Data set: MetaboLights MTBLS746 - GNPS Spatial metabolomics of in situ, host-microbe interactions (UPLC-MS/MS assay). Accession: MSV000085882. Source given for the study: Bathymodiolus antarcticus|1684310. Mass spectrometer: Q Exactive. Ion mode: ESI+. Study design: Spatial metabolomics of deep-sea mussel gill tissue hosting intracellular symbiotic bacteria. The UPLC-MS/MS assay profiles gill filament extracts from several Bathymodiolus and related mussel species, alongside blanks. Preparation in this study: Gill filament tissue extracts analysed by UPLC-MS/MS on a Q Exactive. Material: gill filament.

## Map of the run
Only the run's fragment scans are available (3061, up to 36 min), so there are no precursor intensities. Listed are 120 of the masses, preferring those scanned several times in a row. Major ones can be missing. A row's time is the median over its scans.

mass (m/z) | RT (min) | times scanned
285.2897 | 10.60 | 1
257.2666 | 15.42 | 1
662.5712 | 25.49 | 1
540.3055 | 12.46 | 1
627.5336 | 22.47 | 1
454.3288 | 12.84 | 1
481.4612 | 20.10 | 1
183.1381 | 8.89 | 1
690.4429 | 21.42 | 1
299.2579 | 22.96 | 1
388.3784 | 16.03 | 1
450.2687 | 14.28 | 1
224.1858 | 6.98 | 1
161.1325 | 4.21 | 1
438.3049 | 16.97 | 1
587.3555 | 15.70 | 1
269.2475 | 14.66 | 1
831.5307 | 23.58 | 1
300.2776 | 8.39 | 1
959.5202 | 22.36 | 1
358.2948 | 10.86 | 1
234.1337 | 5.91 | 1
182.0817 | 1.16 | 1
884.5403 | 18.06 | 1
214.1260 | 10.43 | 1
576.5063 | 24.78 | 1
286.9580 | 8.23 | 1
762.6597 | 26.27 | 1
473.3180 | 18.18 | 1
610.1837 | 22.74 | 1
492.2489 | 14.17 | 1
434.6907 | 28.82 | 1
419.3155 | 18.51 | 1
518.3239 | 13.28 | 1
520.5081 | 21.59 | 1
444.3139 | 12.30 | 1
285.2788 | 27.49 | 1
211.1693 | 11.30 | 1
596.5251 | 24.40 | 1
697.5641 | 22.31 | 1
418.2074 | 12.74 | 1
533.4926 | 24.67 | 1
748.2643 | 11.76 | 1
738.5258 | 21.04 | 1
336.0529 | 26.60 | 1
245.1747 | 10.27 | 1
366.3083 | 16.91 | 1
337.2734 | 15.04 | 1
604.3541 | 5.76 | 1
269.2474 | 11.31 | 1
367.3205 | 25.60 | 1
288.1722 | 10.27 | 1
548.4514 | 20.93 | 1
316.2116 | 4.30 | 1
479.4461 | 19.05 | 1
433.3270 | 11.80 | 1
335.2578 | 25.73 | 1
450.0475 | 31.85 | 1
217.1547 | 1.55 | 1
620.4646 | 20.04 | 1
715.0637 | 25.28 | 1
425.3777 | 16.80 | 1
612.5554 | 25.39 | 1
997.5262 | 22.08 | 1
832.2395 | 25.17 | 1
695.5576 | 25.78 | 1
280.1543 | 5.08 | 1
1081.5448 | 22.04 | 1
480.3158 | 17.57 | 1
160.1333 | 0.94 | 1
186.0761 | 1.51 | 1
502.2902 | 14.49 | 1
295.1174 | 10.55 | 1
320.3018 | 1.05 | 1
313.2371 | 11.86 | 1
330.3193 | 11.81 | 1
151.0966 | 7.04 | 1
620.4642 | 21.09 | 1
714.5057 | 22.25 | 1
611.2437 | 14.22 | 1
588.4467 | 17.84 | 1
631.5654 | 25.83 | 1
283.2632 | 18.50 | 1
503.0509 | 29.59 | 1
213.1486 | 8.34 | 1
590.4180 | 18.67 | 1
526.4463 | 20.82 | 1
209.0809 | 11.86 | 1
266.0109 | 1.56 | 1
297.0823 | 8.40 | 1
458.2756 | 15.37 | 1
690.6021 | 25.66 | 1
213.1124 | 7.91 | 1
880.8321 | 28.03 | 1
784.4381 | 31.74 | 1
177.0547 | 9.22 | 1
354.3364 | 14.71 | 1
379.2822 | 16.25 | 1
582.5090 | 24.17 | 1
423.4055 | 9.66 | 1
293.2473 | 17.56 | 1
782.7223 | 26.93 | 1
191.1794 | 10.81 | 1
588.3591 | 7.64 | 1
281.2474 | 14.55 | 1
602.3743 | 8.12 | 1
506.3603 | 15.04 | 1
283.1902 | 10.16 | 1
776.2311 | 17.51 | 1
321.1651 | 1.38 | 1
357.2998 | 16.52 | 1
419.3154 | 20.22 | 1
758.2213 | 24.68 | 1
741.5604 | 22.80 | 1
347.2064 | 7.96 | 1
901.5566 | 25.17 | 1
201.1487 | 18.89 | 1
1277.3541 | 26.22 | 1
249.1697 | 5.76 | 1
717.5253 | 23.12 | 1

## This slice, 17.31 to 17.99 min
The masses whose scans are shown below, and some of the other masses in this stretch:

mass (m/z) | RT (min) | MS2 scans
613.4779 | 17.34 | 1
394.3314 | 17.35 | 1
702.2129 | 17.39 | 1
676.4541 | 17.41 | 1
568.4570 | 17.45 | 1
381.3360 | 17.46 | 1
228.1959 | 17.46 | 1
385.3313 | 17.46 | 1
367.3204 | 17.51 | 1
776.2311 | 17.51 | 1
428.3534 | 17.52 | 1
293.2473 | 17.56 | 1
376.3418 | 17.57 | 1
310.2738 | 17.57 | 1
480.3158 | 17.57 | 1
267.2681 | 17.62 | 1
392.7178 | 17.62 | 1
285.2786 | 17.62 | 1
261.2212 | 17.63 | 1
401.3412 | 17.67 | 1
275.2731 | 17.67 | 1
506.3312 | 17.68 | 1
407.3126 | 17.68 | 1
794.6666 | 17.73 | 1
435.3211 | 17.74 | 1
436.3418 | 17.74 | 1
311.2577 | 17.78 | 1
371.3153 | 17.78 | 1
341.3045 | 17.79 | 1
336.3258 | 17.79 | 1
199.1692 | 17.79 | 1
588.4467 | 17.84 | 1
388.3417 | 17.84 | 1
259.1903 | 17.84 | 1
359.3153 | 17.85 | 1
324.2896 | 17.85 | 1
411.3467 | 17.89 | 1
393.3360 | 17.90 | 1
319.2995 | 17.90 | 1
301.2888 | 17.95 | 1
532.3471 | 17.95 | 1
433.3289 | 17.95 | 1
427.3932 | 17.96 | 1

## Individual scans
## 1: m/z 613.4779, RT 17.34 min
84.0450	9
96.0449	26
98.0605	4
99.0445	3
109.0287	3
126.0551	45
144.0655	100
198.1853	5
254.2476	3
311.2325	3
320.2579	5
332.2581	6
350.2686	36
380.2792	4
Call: Small ions: 144.0655 C6H10NO3+, 126.0551 C6H8NO2+, 96.0449 C5H6NO+, 84.0450 C4H6NO+. Candidate ion formulas, none certain: C34H65N2O7+ 0.42. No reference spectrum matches.

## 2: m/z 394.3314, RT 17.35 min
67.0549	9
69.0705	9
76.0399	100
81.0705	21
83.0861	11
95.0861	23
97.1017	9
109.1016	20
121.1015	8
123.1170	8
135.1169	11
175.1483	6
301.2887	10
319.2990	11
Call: Tentative: FA 22:2 amide of glycine (C24H43NO3, [M+H]+). Class: N-acyl amide.
Fragment ions:
76.0399 C2H6NO2+
81.0705 C6H9+
83.0861 C6H11+
95.0861 C7H11+
97.1017 C7H13+
109.1016 C8H13+
121.1015 C9H13+
123.1170 C9H15+
135.1169 C10H15+
175.1483 C13H19+
301.2887 C22H37+

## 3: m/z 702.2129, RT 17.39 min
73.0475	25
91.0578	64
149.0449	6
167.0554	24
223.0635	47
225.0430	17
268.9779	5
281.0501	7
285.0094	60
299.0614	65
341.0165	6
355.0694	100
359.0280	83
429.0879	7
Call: Likely siloxane background ion. Confidence 0.95.

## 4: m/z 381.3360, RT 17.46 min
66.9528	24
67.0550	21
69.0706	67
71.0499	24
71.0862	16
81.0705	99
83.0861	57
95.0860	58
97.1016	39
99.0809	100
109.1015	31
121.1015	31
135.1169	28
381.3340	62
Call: Candidate ion formulas, none certain: C24H45O3+ 0.88. If C24H45O3+: peaks explained: 135.1169 C10H15+, 121.1015 C9H13+, 109.1015 C8H13+, 99.0809 C6H11O+, 97.1016 C7H13+, 95.0860 C7H11+, 83.0861 C6H11+, 81.0705 C6H9+, 71.0862 C5H11+, 71.0499 C4H7O+, 69.0706 C5H9+, 67.0550 C5H7+. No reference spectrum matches.

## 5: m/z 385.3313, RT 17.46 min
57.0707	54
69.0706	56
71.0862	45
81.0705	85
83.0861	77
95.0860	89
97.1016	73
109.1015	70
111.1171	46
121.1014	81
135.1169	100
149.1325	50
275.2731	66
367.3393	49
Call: Likely the lipid MG 20:1 (C23H44O4, [M+H]+). Confidence 0.71.
Fragment ions:
57.0707 C4H9+
69.0706 C5H9+
71.0862 C5H11+
81.0705 C6H9+
83.0861 C6H11+
95.0860 C7H11+
97.1016 C7H13+
109.1015 C8H13+
111.1171 C8H15+
121.1014 C9H13+
135.1169 C10H15+
149.1325 C11H17+

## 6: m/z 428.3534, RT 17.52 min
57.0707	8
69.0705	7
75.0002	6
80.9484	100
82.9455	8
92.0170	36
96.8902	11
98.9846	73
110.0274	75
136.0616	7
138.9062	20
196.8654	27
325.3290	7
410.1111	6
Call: Small ions: 69.0705 C5H9+, 57.0707 C4H9+. Formula: undetermined. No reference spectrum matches.

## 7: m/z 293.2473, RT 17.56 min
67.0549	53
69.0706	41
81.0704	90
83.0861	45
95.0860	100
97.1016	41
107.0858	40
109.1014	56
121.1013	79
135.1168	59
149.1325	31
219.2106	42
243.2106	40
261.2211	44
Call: A weak lead: FA 18:3 methyl ester, C19H32O2, [M+H]+. Confidence 0.56.
Fragment ions:
67.0549 C5H7+
69.0706 C5H9+
81.0704 C6H9+
83.0861 C6H11+
95.0860 C7H11+
97.1016 C7H13+
107.0858 C8H11+
109.1014 C8H13+
121.1013 C9H13+
135.1168 C10H15+
149.1325 C11H17+
219.2106 C16H27+
243.2106 C18H27+

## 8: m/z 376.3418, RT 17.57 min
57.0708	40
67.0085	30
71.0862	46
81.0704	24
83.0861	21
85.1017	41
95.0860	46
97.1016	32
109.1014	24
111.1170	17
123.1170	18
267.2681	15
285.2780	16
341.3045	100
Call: A weak lead: MG 18:0, C21H42O4, [M+NH4]+. Confidence 0.51.
Fragment ions:
57.0708 C4H9+
71.0862 C5H11+
81.0704 C6H9+
83.0861 C6H11+
85.1017 C6H13+
95.0860 C7H11+
97.1016 C7H13+
109.1014 C8H13+
111.1170 C8H15+
123.1170 C9H15+
267.2681 C18H35O+

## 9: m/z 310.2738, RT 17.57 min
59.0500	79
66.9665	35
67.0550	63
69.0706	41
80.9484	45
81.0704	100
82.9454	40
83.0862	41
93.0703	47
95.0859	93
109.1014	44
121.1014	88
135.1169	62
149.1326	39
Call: Comes out with scan 7, and together they fit one molecule, C19H32O2, as [M+H]+ there and [M+NH4]+ here. A weak lead: FA 18:3 methyl ester, C19H32O2, [M+NH4]+. Confidence 0.56.
Fragment ions:
59.0500 C3H7O+
67.0550 C5H7+
69.0706 C5H9+
81.0704 C6H9+
83.0862 C6H11+
93.0703 C7H9+
95.0859 C7H11+
109.1014 C8H13+
121.1014 C9H13+
135.1169 C10H15+
149.1326 C11H17+

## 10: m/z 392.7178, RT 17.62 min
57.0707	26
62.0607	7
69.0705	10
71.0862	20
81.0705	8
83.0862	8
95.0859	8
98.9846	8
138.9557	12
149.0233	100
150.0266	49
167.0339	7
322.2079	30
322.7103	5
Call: Small ions: 95.0859 C7H11+, 83.0862 C6H11+, 81.0705 C6H9+, 71.0862 C5H11+, 69.0705 C5H9+, 62.0607 C2H8NO+. Formula: undetermined. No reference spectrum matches.

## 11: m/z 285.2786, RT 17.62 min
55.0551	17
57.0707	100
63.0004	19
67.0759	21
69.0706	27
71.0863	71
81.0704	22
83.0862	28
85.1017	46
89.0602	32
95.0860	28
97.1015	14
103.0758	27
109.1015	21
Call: [M+H]+ of C18H36O2; probably stearic acid, CCCCCCCCCCCCCCCCCC(=O)O or a near isomer. Confidence 0.81. Class: Fatty Acyls.
Chance of each structure for C18H36O2 [M+H]+:
stearic acid, CCCCCCCCCCCCCCCCCC(=O)O, p=25%
ethyl hexadecanoate, CCCCCCCCCCCCCCCC(=O)OCC, p=6%
something else, p=69%
Fragment ions:
55.0551 C4H7+
57.0707 C4H9+
69.0706 C5H9+
71.0863 C5H11+
81.0704 C6H9+
83.0862 C6H11+
85.1017 C6H13+
95.0860 C7H11+
97.1015 C7H13+
103.0758 C5H11O2+
109.1015 C8H13+

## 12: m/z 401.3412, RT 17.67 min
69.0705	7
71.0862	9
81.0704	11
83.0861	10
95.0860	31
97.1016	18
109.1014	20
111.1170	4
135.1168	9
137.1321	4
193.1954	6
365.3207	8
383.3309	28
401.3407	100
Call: Ion formula C27H45O2+; adduct and structure open. Confidence 1.00. Class: Steroids and steroid derivatives.
Fragment ions:
69.0705 C5H9+
71.0862 C5H11+
81.0704 C6H9+
83.0861 C6H11+
95.0860 C7H11+
97.1016 C7H13+
109.1014 C8H13+
111.1170 C8H15+
135.1168 C10H15+
137.1321 C10H17+
193.1954 C14H25+
365.3207 C27H41+
383.3309 C27H43O+
401.3407 C27H45O2+ precursor

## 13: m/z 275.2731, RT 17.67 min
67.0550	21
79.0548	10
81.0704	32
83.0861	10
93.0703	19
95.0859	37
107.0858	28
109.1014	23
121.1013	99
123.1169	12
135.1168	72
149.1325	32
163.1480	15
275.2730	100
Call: Ion formula C20H35+; adduct and structure open. Confidence 1.00.
Fragment ions:
67.0550 C5H7+
79.0548 C6H7+
81.0704 C6H9+
83.0861 C6H11+
93.0703 C7H9+
95.0859 C7H11+
107.0858 C8H11+
109.1014 C8H13+
121.1013 C9H13+
123.1169 C9H15+
135.1168 C10H15+
149.1325 C11H17+
163.1480 C12H19+
275.2730 C20H35+ precursor

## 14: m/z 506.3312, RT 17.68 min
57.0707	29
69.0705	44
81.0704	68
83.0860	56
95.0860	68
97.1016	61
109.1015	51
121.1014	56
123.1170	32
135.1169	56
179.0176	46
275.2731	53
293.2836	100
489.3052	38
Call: Neutral losses: NH3 to 489.3052. Small ions: 135.1169 C10H15+, 123.1170 C9H15+, 121.1014 C9H13+, 109.1015 C8H13+, 97.1016 C7H13+, 95.0860 C7H11+, 83.0860 C6H11+, 81.0704 C6H9+, 69.0705 C5H9+, 57.0707 C4H9+. Formula: undetermined. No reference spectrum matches.

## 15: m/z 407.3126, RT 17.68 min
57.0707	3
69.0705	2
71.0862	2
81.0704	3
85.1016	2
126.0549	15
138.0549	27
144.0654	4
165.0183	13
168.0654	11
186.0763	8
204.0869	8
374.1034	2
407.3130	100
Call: Ion formula probably C23H44NaO4+. This ion alone may not settle the call.

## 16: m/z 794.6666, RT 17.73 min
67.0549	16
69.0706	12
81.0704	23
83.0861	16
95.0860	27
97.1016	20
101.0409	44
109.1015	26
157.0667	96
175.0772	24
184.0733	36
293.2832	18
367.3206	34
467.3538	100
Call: Small ions: 109.1015 C8H13+, 97.1016 C7H13+, 95.0860 C7H11+, 83.0861 C6H11+, 81.0704 C6H9+, 69.0706 C5H9+, 67.0549 C5H7+. Formula: undetermined. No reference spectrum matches.

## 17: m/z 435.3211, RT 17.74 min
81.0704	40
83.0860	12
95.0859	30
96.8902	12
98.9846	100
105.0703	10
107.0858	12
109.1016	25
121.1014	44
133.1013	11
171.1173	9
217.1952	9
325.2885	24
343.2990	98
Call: Small ions: 171.1173 C13H15+, 133.1013 C10H13+, 121.1014 C9H13+, 109.1016 C8H13+, 107.0858 C8H11+, 105.0703 C8H9+, 95.0859 C7H11+, 83.0860 C6H11+, 81.0704 C6H9+. Formula: undetermined. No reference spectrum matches.

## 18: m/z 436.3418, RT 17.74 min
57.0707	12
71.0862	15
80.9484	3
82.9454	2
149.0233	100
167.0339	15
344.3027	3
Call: C26H46NO4+; most likely C26H42O4 as [M+NH4]+. No structure assigned. Confidence 0.93. Class: Benzene and substituted derivatives.
Chance of each structure for C26H42O4 [M+NH4]+:
Dinonyl phthalate, CCCCCCCCCOC(=O)c1ccccc1C(=O)OCCCCCCCCC, p=11%
Octyl decyl phthalate, CCCCCCCCCCOC(=O)c1ccccc1C(=O)OCCCCCCCC, p=5%
1-O-heptyl 2-O-undecyl benzene-1,2-dicarboxylate, CCCCCCCCCCCOC(=O)c1ccccc1C(=O)OCCCCCCC, p=4%
bis(2-ethylheptyl) benzene-1,2-dicarboxylate, CCCCCC(CC)COC(=O)c1ccccc1C(=O)OCC(CC)CCCCC, p=3%
something else, p=77%
Fragment ions:
57.0707 C4H9+
71.0862 C5H11+
149.0233 C8H5O3+
167.0339 C8H7O4+

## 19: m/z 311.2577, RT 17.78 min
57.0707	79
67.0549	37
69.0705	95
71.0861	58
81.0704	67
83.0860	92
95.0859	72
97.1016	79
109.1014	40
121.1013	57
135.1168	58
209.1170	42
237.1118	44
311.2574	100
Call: C19H35O3+; most likely C19H36O4 as [M+H-H2O]+. No structure assigned. Confidence 0.88. Class: Glycerolipids.
Fragment ions:
57.0707 C4H9+
67.0549 C5H7+
69.0705 C5H9+
71.0861 C5H11+
81.0704 C6H9+
83.0860 C6H11+
95.0859 C7H11+
97.1016 C7H13+
109.1014 C8H13+
121.1013 C9H13+
135.1168 C10H15+
311.2574 C19H35O3+ precursor

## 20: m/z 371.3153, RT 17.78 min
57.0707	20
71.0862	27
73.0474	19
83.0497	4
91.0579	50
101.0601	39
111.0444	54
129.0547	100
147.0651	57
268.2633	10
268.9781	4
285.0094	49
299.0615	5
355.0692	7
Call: Formula C22H42O4, ion [M+H]+. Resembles Di(2-ethylhexyl) adipate (CCCCC(CC)COC(=O)CCCCC(=O)OCC(CC)CCCC) but not peak for peak; possibly an isomer. Class: Fatty Acyls.
Fragment ions:
57.0707 C4H9+
71.0862 C5H11+
83.0497 C5H7O+
101.0601 C5H9O2+
111.0444 C6H7O2+
129.0547 C6H9O3+
147.0651 C6H11O4+

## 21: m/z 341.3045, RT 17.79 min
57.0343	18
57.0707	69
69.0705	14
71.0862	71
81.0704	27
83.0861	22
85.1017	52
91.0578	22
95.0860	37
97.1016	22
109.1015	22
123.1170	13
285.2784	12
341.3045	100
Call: Ion formula C21H41O3+; adduct and structure open. Confidence 1.00. Class: Glycerolipids.
Fragment ions:
57.0343 C3H5O+
57.0707 C4H9+
69.0705 C5H9+
71.0862 C5H11+
81.0704 C6H9+
83.0861 C6H11+
85.1017 C6H13+
95.0860 C7H11+
97.1016 C7H13+
109.1015 C8H13+
123.1170 C9H15+
341.3045 C21H41O3+ precursor

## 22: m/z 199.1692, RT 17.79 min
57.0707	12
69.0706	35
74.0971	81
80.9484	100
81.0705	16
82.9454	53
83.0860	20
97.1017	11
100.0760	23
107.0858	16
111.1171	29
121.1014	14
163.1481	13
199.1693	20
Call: C12H23O2+; most likely C12H22O2 as [M+H]+. No structure assigned. Some main peaks are unassigned, so the spectrum may be mixed.

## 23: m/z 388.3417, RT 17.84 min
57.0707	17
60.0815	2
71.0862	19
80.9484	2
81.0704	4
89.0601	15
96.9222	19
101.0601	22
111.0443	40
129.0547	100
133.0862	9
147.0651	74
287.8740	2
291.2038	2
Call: Appears at about the same time as scan 20, and together they fit one molecule, C22H42O4, as [M+H]+ there and [M+NH4]+ here. So this ion is probably C22H46NO4+.
Fragment ions:
57.0707 C4H9+
71.0862 C5H11+
81.0704 C6H9+
101.0601 C5H9O2+
111.0443 C6H7O2+
129.0547 C6H9O3+
147.0651 C6H11O4+

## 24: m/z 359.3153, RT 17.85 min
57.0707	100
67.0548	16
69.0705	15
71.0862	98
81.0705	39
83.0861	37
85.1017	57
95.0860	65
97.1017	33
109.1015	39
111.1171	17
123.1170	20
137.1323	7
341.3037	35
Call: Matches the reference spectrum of MG 18:0: C21H42O4, ion [M+H]+. The spectrum gives chain length, not branching or attachment site. Class: monoacylglycerol.
Fragment ions:
57.0707 C4H9+
67.0548 C5H7+
69.0705 C5H9+
71.0862 C5H11+
81.0705 C6H9+
83.0861 C6H11+
85.1017 C6H13+
95.0860 C7H11+
97.1017 C7H13+
109.1015 C8H13+
111.1171 C8H15+
123.1170 C9H15+
137.1323 C10H17+

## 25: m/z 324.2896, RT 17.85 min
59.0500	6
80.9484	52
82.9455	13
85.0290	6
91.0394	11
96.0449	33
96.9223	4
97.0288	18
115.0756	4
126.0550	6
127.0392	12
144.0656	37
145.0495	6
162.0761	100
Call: Ion formula probably C20H38NO2+. This spectrum alone may not be enough to confirm it. Some main peaks are unassigned, so the spectrum may be mixed.

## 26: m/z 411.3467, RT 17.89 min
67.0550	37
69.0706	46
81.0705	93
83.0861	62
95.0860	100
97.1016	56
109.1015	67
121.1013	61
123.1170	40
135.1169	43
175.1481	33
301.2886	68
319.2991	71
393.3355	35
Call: Ion formula C25H47O4+; adduct and structure open. Confidence 0.99.
Fragment ions:
67.0550 C5H7+
69.0706 C5H9+
81.0705 C6H9+
83.0861 C6H11+
95.0860 C7H11+
97.1016 C7H13+
109.1015 C8H13+
121.1013 C9H13+
123.1170 C9H15+
135.1169 C10H15+
175.1481 C13H19+

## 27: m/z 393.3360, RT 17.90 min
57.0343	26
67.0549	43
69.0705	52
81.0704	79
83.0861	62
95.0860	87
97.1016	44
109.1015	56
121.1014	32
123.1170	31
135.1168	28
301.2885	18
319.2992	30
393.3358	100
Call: Ion formula C25H45O3+; adduct and structure open. Confidence 1.00. Class: Glycerolipids.
Fragment ions:
57.0343 C3H5O+
67.0549 C5H7+
69.0705 C5H9+
81.0704 C6H9+
83.0861 C6H11+
95.0860 C7H11+
97.1016 C7H13+
109.1015 C8H13+
121.1014 C9H13+
123.1170 C9H15+
135.1168 C10H15+
393.3358 C25H45O3+ precursor

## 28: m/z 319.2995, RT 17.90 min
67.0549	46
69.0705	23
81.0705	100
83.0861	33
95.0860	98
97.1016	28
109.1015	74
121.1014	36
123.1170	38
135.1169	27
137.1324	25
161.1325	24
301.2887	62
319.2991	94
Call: Ion formula C22H39O+; adduct and structure open. Confidence 1.00. Class: Fatty Acyls.
Fragment ions:
67.0549 C5H7+
69.0705 C5H9+
81.0705 C6H9+
83.0861 C6H11+
95.0860 C7H11+
97.1016 C7H13+
109.1015 C8H13+
121.1014 C9H13+
123.1170 C9H15+
135.1169 C10H15+
137.1324 C10H17+
161.1325 C12H17+
301.2887 C22H37+
319.2991 C22H39O+ precursor

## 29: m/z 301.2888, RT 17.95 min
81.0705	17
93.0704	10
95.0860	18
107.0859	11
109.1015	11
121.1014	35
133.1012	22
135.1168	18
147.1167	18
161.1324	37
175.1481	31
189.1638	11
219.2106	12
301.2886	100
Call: Ion formula C22H37+; adduct and structure open. Confidence 0.97.
Fragment ions:
81.0705 C6H9+
93.0704 C7H9+
95.0860 C7H11+
107.0859 C8H11+
109.1015 C8H13+
121.1014 C9H13+
133.1012 C10H13+
135.1168 C10H15+
147.1167 C11H15+
161.1324 C12H17+
175.1481 C13H19+
189.1638 C14H21+
219.2106 C16H27+
301.2886 C22H37+ precursor

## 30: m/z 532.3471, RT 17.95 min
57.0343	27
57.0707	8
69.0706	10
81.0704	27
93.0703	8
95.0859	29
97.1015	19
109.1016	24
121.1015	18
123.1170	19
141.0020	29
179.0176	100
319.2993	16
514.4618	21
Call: Small ions: 123.1170 C9H15+, 121.1015 C9H13+, 109.1016 C8H13+, 97.1015 C7H13+, 95.0859 C7H11+, 93.0703 C7H9+, 81.0704 C6H9+, 69.0706 C5H9+, 57.0343 C3H5O+. Formula: undetermined. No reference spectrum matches.

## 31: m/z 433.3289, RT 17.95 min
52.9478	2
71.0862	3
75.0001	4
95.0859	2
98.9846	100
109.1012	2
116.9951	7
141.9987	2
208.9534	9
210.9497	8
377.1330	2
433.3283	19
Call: Ion formula C25H46NaO4+; adduct and structure open. This ion alone may not settle the call. Confidence 0.97.

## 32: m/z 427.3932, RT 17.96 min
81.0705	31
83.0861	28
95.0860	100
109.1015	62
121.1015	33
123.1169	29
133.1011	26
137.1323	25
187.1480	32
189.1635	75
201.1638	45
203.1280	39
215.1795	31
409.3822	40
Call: Ion formula C30H51O+; adduct and structure open. Confidence 1.00.
Fragment ions:
81.0705 C6H9+
83.0861 C6H11+
95.0860 C7H11+
109.1015 C8H13+
121.1015 C9H13+
123.1169 C9H15+
133.1011 C10H13+
137.1323 C10H17+
187.1480 C14H19+
189.1635 C14H21+
201.1638 C15H21+
215.1795 C16H23+

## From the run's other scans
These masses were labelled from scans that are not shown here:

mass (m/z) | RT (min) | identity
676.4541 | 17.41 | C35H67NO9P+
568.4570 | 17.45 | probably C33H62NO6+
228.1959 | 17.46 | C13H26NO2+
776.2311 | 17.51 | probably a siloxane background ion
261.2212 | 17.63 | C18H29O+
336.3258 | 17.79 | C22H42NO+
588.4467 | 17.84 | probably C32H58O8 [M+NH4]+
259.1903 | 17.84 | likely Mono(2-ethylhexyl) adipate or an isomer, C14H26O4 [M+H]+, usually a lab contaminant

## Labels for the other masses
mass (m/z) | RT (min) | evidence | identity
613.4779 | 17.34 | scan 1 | unknown
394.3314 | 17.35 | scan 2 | tentatively FA 22:2 amide of glycine or an isomer, C24H43NO3 [M+H]+
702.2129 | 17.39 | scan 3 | probably a siloxane background ion
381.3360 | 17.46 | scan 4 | unknown
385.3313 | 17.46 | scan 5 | likely MG 20:1, C23H44O4 [M+H]+
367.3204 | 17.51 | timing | probably [M+H-H2O]+ of the molecule that gives 385.3313 (likely MG 20:1)
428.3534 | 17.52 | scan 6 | unknown
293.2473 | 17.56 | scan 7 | tentatively FA 18:3 methyl ester, C19H32O2 [M+H]+
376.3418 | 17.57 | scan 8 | tentatively MG 18:0, C21H42O4 [M+NH4]+
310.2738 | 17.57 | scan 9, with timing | probably [M+NH4]+ of the molecule that gives 293.2473 (tentatively FA 18:3 methyl ester)
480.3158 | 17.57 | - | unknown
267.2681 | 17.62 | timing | probably [M+H-H2O]+ of the molecule that gives 285.2786 (likely stearic acid or an isomer)
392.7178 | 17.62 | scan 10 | unknown
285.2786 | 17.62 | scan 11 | likely stearic acid or an isomer, C18H36O2 [M+H]+
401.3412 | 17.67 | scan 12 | C27H45O2+
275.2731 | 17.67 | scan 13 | C20H35+
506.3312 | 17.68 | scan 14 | unknown
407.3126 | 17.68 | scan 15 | tentatively C23H44NaO4+
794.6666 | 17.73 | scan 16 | unknown
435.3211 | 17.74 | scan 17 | unknown
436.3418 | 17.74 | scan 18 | probably C26H42O4 [M+NH4]+
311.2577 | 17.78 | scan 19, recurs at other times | probably C19H36O4 [M+H-H2O]+ (perhaps background, or a peak's tail)
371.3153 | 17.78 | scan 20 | tentatively Di(2-ethylhexyl) adipate or an isomer, C22H42O4 [M+H]+, usually a lab contaminant
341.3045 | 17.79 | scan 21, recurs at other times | C21H41O3+ (perhaps background, or a peak's tail)
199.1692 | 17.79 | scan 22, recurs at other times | probably C12H22O2 [M+H]+ (the spectrum may be mixed) (perhaps background, or a peak's tail)
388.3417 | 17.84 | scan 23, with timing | probably [M+NH4]+ of the molecule that gives 371.3153 (tentatively Di(2-ethylhexyl) adipate or an isomer), usually a lab contaminant
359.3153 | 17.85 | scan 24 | putatively MG 18:0, C21H42O4 [M+H]+
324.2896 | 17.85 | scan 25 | tentatively C20H38NO2+ (the spectrum may be mixed)
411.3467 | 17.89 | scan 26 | C25H47O4+
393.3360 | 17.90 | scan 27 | C25H45O3+
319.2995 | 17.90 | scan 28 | C22H39O+
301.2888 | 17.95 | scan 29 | C22H37+
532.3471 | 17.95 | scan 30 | unknown
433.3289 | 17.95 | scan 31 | probably C25H46NaO4+
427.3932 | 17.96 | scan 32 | C30H51O+

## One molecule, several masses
- At 17.46 min, 2 masses probably come from one molecule, likely MG 20:1 (C23H44O4): 385.3313 [M+H]+ and 367.3204 [M+H-H2O]+.
- At 17.56 min, 2 masses probably come from one molecule, tentatively FA 18:3 methyl ester (C19H32O2): 293.2473 [M+H]+ and 310.2738 [M+NH4]+.
- At 17.62 min, 2 masses probably come from one molecule, likely stearic acid or an isomer (C18H36O2): 285.2786 [M+H]+ and 267.2681 [M+H-H2O]+.
- At 17.78 min, 2 masses probably come from one molecule, tentatively Di(2-ethylhexyl) adipate or an isomer (C22H42O4), usually a lab contaminant: 371.3153 [M+H]+ and 388.3417 [M+NH4]+.